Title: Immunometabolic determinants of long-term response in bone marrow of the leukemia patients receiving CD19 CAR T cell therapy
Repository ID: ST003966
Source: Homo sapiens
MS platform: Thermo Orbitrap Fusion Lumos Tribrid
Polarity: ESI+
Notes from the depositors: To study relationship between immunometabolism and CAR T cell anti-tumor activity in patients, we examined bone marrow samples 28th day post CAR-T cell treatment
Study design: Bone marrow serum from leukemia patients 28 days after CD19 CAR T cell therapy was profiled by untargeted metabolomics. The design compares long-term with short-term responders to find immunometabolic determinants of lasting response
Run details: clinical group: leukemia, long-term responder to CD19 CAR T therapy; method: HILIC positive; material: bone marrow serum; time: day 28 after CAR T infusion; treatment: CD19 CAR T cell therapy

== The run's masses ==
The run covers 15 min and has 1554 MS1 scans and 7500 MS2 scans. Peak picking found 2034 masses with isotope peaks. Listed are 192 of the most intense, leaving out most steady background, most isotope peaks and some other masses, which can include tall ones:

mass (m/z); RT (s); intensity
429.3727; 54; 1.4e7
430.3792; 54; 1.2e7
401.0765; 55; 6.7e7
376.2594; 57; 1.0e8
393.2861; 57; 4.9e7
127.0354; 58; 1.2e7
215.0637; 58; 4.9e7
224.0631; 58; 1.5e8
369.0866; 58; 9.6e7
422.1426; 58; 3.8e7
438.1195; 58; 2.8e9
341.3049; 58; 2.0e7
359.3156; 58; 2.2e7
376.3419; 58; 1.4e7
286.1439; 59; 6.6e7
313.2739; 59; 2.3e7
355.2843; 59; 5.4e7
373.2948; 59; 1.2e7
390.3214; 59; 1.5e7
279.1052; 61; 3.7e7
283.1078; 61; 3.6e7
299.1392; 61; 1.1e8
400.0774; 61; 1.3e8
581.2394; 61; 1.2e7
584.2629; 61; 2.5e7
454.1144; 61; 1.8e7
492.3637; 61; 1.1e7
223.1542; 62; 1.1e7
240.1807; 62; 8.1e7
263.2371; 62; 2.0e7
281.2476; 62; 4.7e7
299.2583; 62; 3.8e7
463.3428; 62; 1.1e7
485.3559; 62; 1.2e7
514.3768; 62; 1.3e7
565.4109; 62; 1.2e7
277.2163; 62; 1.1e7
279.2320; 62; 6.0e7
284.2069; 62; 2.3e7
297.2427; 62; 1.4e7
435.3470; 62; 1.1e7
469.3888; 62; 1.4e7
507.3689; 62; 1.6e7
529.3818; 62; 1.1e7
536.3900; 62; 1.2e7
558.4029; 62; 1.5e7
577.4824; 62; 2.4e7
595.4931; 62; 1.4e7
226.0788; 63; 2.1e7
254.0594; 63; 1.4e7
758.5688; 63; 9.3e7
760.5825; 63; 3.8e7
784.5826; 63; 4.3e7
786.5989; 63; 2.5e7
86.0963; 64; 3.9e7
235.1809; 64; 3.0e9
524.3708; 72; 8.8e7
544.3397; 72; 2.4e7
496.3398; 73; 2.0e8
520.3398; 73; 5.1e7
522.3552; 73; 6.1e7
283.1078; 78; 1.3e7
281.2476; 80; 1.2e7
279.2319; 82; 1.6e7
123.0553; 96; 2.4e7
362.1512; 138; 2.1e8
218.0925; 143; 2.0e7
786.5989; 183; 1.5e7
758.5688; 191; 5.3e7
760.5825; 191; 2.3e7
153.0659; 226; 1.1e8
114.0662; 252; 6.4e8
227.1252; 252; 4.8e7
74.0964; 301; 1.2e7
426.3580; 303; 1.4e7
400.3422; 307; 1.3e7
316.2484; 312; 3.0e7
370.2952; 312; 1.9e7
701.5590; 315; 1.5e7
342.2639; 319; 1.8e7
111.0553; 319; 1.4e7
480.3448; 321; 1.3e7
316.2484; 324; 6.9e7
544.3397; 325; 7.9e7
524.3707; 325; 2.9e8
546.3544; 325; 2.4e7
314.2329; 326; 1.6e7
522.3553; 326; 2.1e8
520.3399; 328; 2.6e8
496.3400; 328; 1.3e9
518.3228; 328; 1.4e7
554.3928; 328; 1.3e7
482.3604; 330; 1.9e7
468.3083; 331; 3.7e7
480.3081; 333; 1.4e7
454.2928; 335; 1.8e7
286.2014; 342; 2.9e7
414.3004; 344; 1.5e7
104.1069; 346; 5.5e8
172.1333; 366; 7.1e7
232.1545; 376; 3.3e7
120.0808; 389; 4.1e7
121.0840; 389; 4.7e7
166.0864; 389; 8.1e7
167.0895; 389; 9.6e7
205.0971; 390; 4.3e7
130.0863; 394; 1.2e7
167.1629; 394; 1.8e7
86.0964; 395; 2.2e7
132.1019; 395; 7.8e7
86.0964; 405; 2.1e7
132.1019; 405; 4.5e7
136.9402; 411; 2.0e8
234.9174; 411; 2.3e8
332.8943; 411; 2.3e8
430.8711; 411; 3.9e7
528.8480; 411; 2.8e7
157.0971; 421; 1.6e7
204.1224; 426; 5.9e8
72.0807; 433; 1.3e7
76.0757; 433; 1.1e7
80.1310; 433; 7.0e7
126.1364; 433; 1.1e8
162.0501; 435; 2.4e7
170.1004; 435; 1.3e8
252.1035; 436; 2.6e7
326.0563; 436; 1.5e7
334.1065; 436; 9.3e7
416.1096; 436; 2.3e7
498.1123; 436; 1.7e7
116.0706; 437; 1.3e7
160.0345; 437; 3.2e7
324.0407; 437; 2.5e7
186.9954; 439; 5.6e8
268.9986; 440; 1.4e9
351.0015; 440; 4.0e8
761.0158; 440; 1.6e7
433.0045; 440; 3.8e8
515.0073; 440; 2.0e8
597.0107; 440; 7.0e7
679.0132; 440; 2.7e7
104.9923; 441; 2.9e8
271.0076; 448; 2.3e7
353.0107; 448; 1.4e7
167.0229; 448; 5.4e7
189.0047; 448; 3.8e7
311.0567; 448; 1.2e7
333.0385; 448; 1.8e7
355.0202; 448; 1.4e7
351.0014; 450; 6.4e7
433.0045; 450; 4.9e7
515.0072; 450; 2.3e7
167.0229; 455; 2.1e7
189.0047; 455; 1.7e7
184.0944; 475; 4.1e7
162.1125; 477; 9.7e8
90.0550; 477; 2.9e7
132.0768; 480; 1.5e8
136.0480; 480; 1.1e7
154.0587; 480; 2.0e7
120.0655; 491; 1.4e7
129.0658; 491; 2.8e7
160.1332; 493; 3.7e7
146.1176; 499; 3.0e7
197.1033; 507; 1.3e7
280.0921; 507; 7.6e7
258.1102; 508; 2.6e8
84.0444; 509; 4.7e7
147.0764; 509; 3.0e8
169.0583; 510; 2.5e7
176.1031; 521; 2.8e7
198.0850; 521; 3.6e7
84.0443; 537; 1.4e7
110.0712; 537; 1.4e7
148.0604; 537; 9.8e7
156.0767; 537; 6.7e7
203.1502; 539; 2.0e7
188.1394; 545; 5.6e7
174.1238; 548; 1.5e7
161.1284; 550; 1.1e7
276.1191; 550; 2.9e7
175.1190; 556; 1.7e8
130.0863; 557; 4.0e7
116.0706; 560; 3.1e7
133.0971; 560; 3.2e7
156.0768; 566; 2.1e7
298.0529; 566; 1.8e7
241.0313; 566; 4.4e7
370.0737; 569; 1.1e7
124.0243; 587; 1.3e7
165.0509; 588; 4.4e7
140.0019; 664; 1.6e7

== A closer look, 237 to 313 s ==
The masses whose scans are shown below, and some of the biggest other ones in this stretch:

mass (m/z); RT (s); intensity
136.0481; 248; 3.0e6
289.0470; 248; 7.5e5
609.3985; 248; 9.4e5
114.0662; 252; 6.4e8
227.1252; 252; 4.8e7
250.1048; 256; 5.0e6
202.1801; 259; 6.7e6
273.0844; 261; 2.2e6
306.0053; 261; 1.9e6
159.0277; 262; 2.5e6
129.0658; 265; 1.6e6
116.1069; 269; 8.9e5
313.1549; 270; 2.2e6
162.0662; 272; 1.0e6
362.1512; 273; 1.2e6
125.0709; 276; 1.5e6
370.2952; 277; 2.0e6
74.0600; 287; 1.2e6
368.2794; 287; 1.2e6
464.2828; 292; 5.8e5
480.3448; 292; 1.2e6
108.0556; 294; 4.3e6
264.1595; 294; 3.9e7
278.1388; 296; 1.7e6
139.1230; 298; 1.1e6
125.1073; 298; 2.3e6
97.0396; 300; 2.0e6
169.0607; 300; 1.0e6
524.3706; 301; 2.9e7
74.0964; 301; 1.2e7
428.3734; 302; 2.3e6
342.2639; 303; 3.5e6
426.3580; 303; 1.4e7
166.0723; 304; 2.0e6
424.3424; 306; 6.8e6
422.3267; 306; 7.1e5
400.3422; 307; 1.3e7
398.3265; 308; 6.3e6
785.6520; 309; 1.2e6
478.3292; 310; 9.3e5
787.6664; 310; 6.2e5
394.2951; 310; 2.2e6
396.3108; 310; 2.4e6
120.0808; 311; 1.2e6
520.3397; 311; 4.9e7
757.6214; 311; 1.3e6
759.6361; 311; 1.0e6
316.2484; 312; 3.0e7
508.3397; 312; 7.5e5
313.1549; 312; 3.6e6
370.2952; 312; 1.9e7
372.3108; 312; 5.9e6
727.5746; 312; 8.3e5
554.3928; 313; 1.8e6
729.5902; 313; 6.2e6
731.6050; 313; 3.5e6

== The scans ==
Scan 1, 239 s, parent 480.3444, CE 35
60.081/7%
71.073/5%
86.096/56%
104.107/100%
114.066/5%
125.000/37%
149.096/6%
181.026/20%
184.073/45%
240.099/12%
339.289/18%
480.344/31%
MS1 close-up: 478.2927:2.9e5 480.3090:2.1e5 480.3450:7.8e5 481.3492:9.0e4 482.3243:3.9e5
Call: C24H51NO6P+; most likely C24H50NO6P as [M+H]+. No structure assigned. Estimated probability 0.93. Class: Glycerophospholipids.
Peaks: 60.081: C3H10N+; 86.096: C5H12N+; 104.107: C5H14NO+; 125.000: C2H6O4P+; 149.096: C10H13O+; 181.026: C5H10O5P+; 184.073: C5H15NO4P+; 240.099: C8H19NO5P+; 339.289: C21H39O3+; 480.344: C24H51NO6P+ precursor

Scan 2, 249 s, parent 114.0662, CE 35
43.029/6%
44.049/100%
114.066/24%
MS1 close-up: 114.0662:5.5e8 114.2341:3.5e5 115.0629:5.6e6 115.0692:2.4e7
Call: Ion formula C4H8N3O+; adduct and structure open. May be an in-source fragment. Estimated probability 1.00.
Peaks: 44.049: C2H6N+ (C2H2N2O lost); 114.066: C4H8N3O+ precursor

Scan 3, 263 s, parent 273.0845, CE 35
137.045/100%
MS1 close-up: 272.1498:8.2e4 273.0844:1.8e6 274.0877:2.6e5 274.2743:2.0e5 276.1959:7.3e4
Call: Ion formula C10H9N8O2+; adduct and structure open. Estimated probability 0.98.
Peaks: 137.045: C5H5N4O+

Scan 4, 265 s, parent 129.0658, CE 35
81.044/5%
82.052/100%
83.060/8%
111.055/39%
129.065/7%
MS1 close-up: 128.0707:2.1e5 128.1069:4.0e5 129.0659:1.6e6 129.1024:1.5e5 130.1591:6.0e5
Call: C5H9N2O2+; most likely C5H8N2O2 as [M+H]+. No structure assigned. Estimated probability 0.96.
Structure candidates for C5H8N2O2 [M+H]+, most likely first: 36% 2-(1H-imidazol-5-yl)ethane-1,1-diol, OC(O)Cc1cnc[nH]1; 12% 2-(1H-imidazol-2-yl)ethane-1,1-diol, OC(O)Cc1ncc[nH]1; 6% 1-(1H-imidazol-2-yl)ethane-1,2-diol, OCC(O)c1ncc[nH]1; 46% other
Peaks: 81.044: C4H5N2+ (CH4O2 lost); 83.060: C4H7N2+ (CH2O2 lost); 111.055: C5H7N2O+ (H2O lost); 129.065: C5H9N2O2+ precursor

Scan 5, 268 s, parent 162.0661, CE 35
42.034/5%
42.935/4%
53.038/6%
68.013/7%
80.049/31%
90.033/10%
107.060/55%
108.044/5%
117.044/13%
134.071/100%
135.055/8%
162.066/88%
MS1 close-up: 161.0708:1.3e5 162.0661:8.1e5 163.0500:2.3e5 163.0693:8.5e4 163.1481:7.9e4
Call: C8H8N3O+; most likely C8H7N3O as [M+H]+. No structure assigned. Estimated probability 0.96.
Peaks: 42.034: C2H4N+; 53.038: C4H5+; 68.013: C3H2NO+ (C5H6N2 lost); 80.049: C5H6N+ (C3H2N2O lost); 90.033: C6H4N+ (C2H4N2O lost); 107.060: C6H7N2+ (C2HNO lost); 108.044: C6H6NO+ (C2H2N2 lost); 117.044: C7H5N2+ (CH3NO lost); 134.071: C7H8N3+ (CO lost); 135.055: C7H7N2O+ (HCN lost); 162.066: C8H8N3O+ precursor

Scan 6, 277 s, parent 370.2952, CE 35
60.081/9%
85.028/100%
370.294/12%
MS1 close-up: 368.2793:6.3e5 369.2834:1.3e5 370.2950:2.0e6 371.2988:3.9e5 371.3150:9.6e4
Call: acylcarnitine; CAR 14:1; C21H39NO4; [M+H]+.
Peaks: 60.081: C3H10N+; 85.028: C4H5O2+; 370.294: C21H40NO4+ precursor

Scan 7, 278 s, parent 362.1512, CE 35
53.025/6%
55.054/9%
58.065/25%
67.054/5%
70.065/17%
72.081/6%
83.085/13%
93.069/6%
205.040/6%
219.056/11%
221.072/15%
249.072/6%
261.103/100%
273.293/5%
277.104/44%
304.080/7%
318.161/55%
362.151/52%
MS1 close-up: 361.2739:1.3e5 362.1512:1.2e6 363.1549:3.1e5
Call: [M+H]+ of C18H20FN3O4; best candidate, uncertain: Levofloxacin, CC1COc2c(N3CCN(C)CC3)c(F)cc3c(=O)c(C(=O)O)cn1c23. Estimated probability 0.64.
Structure candidates for C18H20FN3O4 [M+H]+, most likely first: 64% Levofloxacin, CC1COc2c(N3CCN(C)CC3)c(F)cc3c(=O)c(C(=O)O)cn1c23; 36% other
Peaks: 55.054: C4H7+; 58.065: C3H8N+; 67.054: C5H7+; 70.065: C4H8N+; 72.081: C4H10N+; 83.085: C6H11+; 93.069: C7H9+; 205.040: C10H6FN2O2+; 219.056: C11H8FN2O2+; 221.072: C11H10FN2O2+; 261.103: C14H14FN2O2+; 277.104: C13H15N3O4+•; 318.161: C17H21FN3O2+ (CO2 lost); 362.151: C18H21FN3O4+ precursor

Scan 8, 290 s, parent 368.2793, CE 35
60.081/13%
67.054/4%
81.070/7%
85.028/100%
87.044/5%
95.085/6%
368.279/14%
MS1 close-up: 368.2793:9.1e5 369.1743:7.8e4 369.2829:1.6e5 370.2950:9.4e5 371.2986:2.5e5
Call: Ion formula C21H38NO4+; adduct and structure open. Estimated probability 1.00. Class: Fatty Acyls.
Peaks: 60.081: C3H10N+; 67.054: C5H7+; 81.070: C6H9+; 85.028: C4H5O2+; 87.044: C4H7O2+; 95.085: C7H11+; 368.279: C21H38NO4+ precursor

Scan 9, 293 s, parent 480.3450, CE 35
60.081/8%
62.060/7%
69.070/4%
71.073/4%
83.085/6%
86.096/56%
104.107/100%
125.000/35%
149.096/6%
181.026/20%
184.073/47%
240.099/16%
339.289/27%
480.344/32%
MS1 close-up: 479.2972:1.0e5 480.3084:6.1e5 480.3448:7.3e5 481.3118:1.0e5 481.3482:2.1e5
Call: C24H51NO6P+; most likely C24H50NO6P as [M+H]+. No structure assigned. Estimated probability 0.92.
Peaks: 60.081: C3H10N+; 62.060: C2H8NO+; 69.070: C5H9+; 83.085: C6H11+; 86.096: C5H12N+; 104.107: C5H14NO+; 125.000: C2H6O4P+; 149.096: C10H13O+; 181.026: C5H10O5P+; 184.073: C5H15NO4P+; 240.099: C8H19NO5P+; 339.289: C21H39O3+; 480.344: C24H51NO6P+ precursor

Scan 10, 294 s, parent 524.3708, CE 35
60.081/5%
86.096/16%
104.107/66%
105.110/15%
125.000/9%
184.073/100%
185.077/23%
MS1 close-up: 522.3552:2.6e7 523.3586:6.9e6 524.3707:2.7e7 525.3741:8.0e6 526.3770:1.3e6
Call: Fragments are those of a lysophosphatidylcholine. Mass fits LPC 18:0, C26H54NO7P, as [M+H]+.
Peaks: 60.081: C3H10N+; 86.096: C5H12N+; 104.107: C5H14NO+; 125.000: C2H6O4P+; 184.073: C5H15NO4P+

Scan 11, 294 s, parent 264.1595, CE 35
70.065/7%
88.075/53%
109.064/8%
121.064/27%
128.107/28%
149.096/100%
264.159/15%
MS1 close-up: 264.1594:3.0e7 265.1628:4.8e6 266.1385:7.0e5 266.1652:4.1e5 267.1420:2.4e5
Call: Ion formula C15H22NO3+; adduct and structure open. Estimated probability 1.00. Class: Organooxygen compounds.
Peaks: 70.065: C4H8N+; 88.075: C4H10NO+; 109.064: C7H9O+; 121.064: C8H9O+; 128.107: C7H14NO+; 149.096: C10H13O+; 264.159: C15H22NO3+ precursor

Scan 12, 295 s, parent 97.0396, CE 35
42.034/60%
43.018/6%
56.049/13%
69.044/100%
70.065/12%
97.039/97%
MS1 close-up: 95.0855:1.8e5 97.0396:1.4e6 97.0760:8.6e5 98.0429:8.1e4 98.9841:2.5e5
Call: C4H5N2O+; most likely C4H4N2O as [M+H]+. No structure assigned. Estimated probability 0.90.
Peaks: 42.034: C2H4N+ (C2HNO lost); 43.018: C2H3O+ (C2H2N2 lost); 69.044: C3H5N2+ (CO lost); 97.039: C4H5N2O+ precursor

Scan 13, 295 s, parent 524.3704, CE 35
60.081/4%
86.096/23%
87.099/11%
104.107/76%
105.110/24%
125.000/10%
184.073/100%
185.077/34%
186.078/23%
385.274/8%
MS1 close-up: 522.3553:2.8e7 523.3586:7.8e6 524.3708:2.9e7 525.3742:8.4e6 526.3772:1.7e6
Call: Level 3: LPC 18:0 | C26H54NO7P | [M+H]+. The spectrum gives chain length, not branching or attachment site.
Peaks: 60.081: C3H10N+; 86.096: C5H12N+; 104.107: C5H14NO+; 125.000: C2H6O4P+; 184.073: C5H15NO4P+

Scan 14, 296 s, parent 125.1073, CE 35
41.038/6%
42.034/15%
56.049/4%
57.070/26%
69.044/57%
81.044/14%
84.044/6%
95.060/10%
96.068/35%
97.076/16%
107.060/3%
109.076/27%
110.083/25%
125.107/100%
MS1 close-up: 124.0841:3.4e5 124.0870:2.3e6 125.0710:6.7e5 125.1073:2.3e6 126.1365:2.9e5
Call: Ion formula C7H13N2+; adduct and structure open. Estimated probability 1.00. Class: Azoles.
Peaks: 41.038: C3H5+ (C4H8N2 lost); 42.034: C2H4N+ (C5H9N lost); 56.049: C3H6N+ (C4H7N lost); 57.070: C4H9+ (C3H4N2 lost); 69.044: C3H5N2+ (C4H8 lost); 81.044: C4H5N2+ (C3H8 lost); 95.060: C5H7N2+ (C2H6 lost); 97.076: C5H9N2+ (C2H4 lost); 109.076: C6H9N2+ (CH4 lost); 125.107: C7H13N2+ precursor

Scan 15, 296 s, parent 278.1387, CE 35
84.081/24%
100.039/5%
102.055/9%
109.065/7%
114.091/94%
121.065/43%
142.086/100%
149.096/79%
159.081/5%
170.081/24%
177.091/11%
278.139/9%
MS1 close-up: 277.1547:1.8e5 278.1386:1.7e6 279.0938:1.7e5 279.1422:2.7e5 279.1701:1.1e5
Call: Ion formula C15H20NO4+; adduct and structure open. Estimated probability 0.99.
Peaks: 84.081: C5H10N+; 100.039: C4H6NO2+; 102.055: C4H8NO2+; 109.065: C7H9O+; 114.091: C6H12NO+; 121.065: C8H9O+; 142.086: C7H12NO2+; 149.096: C10H13O+; 159.081: C11H11O+; 170.081: C8H12NO3+; 177.091: C11H13O2+; 278.139: C15H20NO4+ precursor

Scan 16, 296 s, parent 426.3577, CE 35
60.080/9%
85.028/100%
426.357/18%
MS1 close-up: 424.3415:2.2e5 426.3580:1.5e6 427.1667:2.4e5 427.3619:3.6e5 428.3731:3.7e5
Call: Ion formula C25H48NO4+; adduct and structure open. Estimated probability 1.00.
Peaks: 60.080: C3H10N+; 85.028: C4H5O2+; 426.357: C25H48NO4+ precursor

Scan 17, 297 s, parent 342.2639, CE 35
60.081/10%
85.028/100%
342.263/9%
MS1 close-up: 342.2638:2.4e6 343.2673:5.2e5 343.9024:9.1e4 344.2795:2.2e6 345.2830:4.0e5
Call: acylcarnitine; CAR 12:1; C19H35NO4; [M+H]+.
Peaks: 60.081: C3H10N+; 85.028: C4H5O2+; 342.263: C19H36NO4+ precursor

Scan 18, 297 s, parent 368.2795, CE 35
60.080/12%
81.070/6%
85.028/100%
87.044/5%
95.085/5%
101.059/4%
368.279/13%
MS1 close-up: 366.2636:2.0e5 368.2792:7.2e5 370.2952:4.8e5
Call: Ion formula C21H38NO4+; adduct and structure open. Estimated probability 1.00.
Peaks: 60.080: C3H10N+; 81.070: C6H9+; 85.028: C4H5O2+; 87.044: C4H7O2+; 95.085: C7H11+; 101.059: C5H9O2+; 368.279: C21H38NO4+ precursor

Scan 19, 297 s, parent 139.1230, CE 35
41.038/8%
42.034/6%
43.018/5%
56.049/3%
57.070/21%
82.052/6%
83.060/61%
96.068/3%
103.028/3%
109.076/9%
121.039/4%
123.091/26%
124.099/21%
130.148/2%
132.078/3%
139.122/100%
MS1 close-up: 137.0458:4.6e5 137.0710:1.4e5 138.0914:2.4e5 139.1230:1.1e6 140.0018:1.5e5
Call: Ion formula C8H15N2+; adduct and structure open. Estimated probability 0.99.
Peaks: 41.038: C3H5+ (C5H10N2 lost); 42.034: C2H4N+ (C6H11N lost); 56.049: C3H6N+ (C5H9N lost); 57.070: C4H9+ (C4H6N2 lost); 83.060: C4H7N2+ (C4H8 lost); 109.076: C6H9N2+ (C2H6 lost); 123.091: C7H11N2+ (CH4 lost); 139.122: C8H15N2+ precursor

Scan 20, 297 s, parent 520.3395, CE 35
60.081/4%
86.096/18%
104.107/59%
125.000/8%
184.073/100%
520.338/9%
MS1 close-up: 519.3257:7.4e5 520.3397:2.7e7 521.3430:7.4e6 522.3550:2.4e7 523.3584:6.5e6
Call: Level 3: LPC 18:2 | C26H50NO7P | [M+H]+.
Peaks: 60.081: C3H10N+; 86.096: C5H12N+; 104.107: C5H14NO+; 125.000: C2H6O4P+; 184.073: C5H15NO4P+; 520.338: C26H51NO7P+ precursor

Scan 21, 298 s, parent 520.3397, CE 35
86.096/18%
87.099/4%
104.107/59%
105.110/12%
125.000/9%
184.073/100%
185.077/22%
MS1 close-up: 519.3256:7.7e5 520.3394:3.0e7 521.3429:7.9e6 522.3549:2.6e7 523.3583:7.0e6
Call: lysophosphatidylcholine; LPC 18:2; C26H50NO7P; [M+H]+.
Peaks: 86.096: C5H12N+; 104.107: C5H14NO+; 125.000: C2H6O4P+; 184.073: C5H15NO4P+

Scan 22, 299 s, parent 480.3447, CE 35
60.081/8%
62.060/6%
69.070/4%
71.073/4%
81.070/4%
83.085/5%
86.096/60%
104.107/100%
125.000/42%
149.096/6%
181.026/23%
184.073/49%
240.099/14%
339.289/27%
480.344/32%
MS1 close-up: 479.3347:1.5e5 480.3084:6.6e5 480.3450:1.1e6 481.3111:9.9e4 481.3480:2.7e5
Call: C24H51NO6P+; most likely C24H50NO6P as [M+H]+. No structure assigned. Estimated probability 0.94.
Peaks: 60.081: C3H10N+; 62.060: C2H8NO+; 69.070: C5H9+; 81.070: C6H9+; 83.085: C6H11+; 86.096: C5H12N+; 104.107: C5H14NO+; 125.000: C2H6O4P+; 149.096: C10H13O+; 181.026: C5H10O5P+; 184.073: C5H15NO4P+; 240.099: C8H19NO5P+; 339.289: C21H39O3+; 480.344: C24H51NO6P+ precursor

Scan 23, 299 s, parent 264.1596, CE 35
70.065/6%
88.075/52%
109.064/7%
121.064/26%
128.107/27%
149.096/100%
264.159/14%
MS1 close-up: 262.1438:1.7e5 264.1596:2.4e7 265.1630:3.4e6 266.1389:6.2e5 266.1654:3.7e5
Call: C15H22NO3+; most likely C15H21NO3 as [M+H]+. No structure assigned. Estimated probability 0.99.
Structure candidates for C15H21NO3 [M+H]+, most likely first: 49% 1-(4-methoxyphenyl)-2-methyl-2-morpholin-4-ylpropan-1-one, COc1ccc(C(=O)C(C)(C)N2CCOCC2)cc1; 26% 1-(3-methoxyphenyl)-2-methyl-2-morpholin-4-ylpropan-1-one, COc1cccc(C(=O)C(C)(C)N2CCOCC2)c1; 25% other
Peaks: 70.065: C4H8N+; 88.075: C4H10NO+; 109.064: C7H9O+; 121.064: C8H9O+; 128.107: C7H14NO+; 149.096: C10H13O+; 264.159: C15H22NO3+ precursor

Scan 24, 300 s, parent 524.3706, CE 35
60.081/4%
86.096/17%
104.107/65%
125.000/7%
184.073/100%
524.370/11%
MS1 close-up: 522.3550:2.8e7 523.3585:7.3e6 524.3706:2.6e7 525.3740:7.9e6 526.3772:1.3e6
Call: lysophosphatidylcholine; LPC 18:0; C26H54NO7P; [M+H]+.
Peaks: 60.081: C3H10N+; 86.096: C5H12N+; 104.107: C5H14NO+; 125.000: C2H6O4P+; 184.073: C5H15NO4P+; 524.370: C26H55NO7P+ precursor

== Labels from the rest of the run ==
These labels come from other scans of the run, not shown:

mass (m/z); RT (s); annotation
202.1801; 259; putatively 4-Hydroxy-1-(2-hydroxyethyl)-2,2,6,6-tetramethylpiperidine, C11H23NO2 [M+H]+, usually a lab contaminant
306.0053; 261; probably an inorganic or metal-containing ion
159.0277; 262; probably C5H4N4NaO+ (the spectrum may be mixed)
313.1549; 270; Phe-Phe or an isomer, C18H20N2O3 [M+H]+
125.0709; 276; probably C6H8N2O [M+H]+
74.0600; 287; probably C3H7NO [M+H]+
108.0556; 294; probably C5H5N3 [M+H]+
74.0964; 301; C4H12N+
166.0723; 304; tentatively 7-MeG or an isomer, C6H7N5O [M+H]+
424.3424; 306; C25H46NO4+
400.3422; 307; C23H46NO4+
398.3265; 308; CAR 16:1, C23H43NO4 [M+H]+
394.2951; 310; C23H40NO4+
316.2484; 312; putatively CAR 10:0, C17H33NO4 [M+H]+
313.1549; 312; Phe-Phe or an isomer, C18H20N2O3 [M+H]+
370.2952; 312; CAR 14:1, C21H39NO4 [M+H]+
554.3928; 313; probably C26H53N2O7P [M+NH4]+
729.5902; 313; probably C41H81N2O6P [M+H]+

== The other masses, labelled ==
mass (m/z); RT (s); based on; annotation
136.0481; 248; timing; probably [M+Na]+ of the molecule that gives 114.0662 (C4H7N3O)
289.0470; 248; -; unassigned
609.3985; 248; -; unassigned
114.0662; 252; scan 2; C4H8N3O+, which with 136.0481 and 227.1252 fits [M+H]+ of C4H7N3O
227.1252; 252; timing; probably [2M+H]+ of the molecule that gives 114.0662 (C4H7N3O)
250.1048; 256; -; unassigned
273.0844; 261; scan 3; C10H9N8O2+
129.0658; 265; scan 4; probably C5H8N2O2 [M+H]+
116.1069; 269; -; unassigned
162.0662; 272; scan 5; probably C8H7N3O [M+H]+
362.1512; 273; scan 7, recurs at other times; tentatively Levofloxacin, C18H20FN3O4 [M+H]+ (perhaps background, or a peak's tail)
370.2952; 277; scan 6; CAR 14:1, C21H39NO4 [M+H]+
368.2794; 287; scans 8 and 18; C21H38NO4+
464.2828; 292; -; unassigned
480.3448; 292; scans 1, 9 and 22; probably C24H50NO6P [M+H]+
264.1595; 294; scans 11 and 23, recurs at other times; probably C15H21NO3 [M+H]+ (perhaps background, or a peak's tail)
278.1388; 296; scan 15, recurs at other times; C15H20NO4+ (perhaps background, or a peak's tail)
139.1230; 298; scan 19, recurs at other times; C8H15N2+ (perhaps background, or a peak's tail)
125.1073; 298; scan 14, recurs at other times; C7H13N2+ (perhaps background, or a peak's tail)
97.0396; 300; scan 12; probably C4H4N2O [M+H]+
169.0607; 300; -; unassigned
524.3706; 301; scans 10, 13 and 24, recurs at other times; LPC 18:0, C26H54NO7P [M+H]+ (perhaps background, or a peak's tail)
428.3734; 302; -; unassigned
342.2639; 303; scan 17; CAR 12:1, C19H35NO4 [M+H]+
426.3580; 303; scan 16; C25H48NO4+
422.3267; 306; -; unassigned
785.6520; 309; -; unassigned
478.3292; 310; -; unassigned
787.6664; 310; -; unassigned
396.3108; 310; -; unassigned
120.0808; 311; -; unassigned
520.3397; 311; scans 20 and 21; LPC 18:2, C26H50NO7P [M+H]+
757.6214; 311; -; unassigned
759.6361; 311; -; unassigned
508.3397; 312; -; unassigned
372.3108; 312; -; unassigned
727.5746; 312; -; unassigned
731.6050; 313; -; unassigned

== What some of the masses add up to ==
- At 252 s, 3 masses probably come from one molecule, C4H7N3O: 114.0662 [M+H]+, 136.0481 [M+Na]+ and 227.1252 [2M+H]+.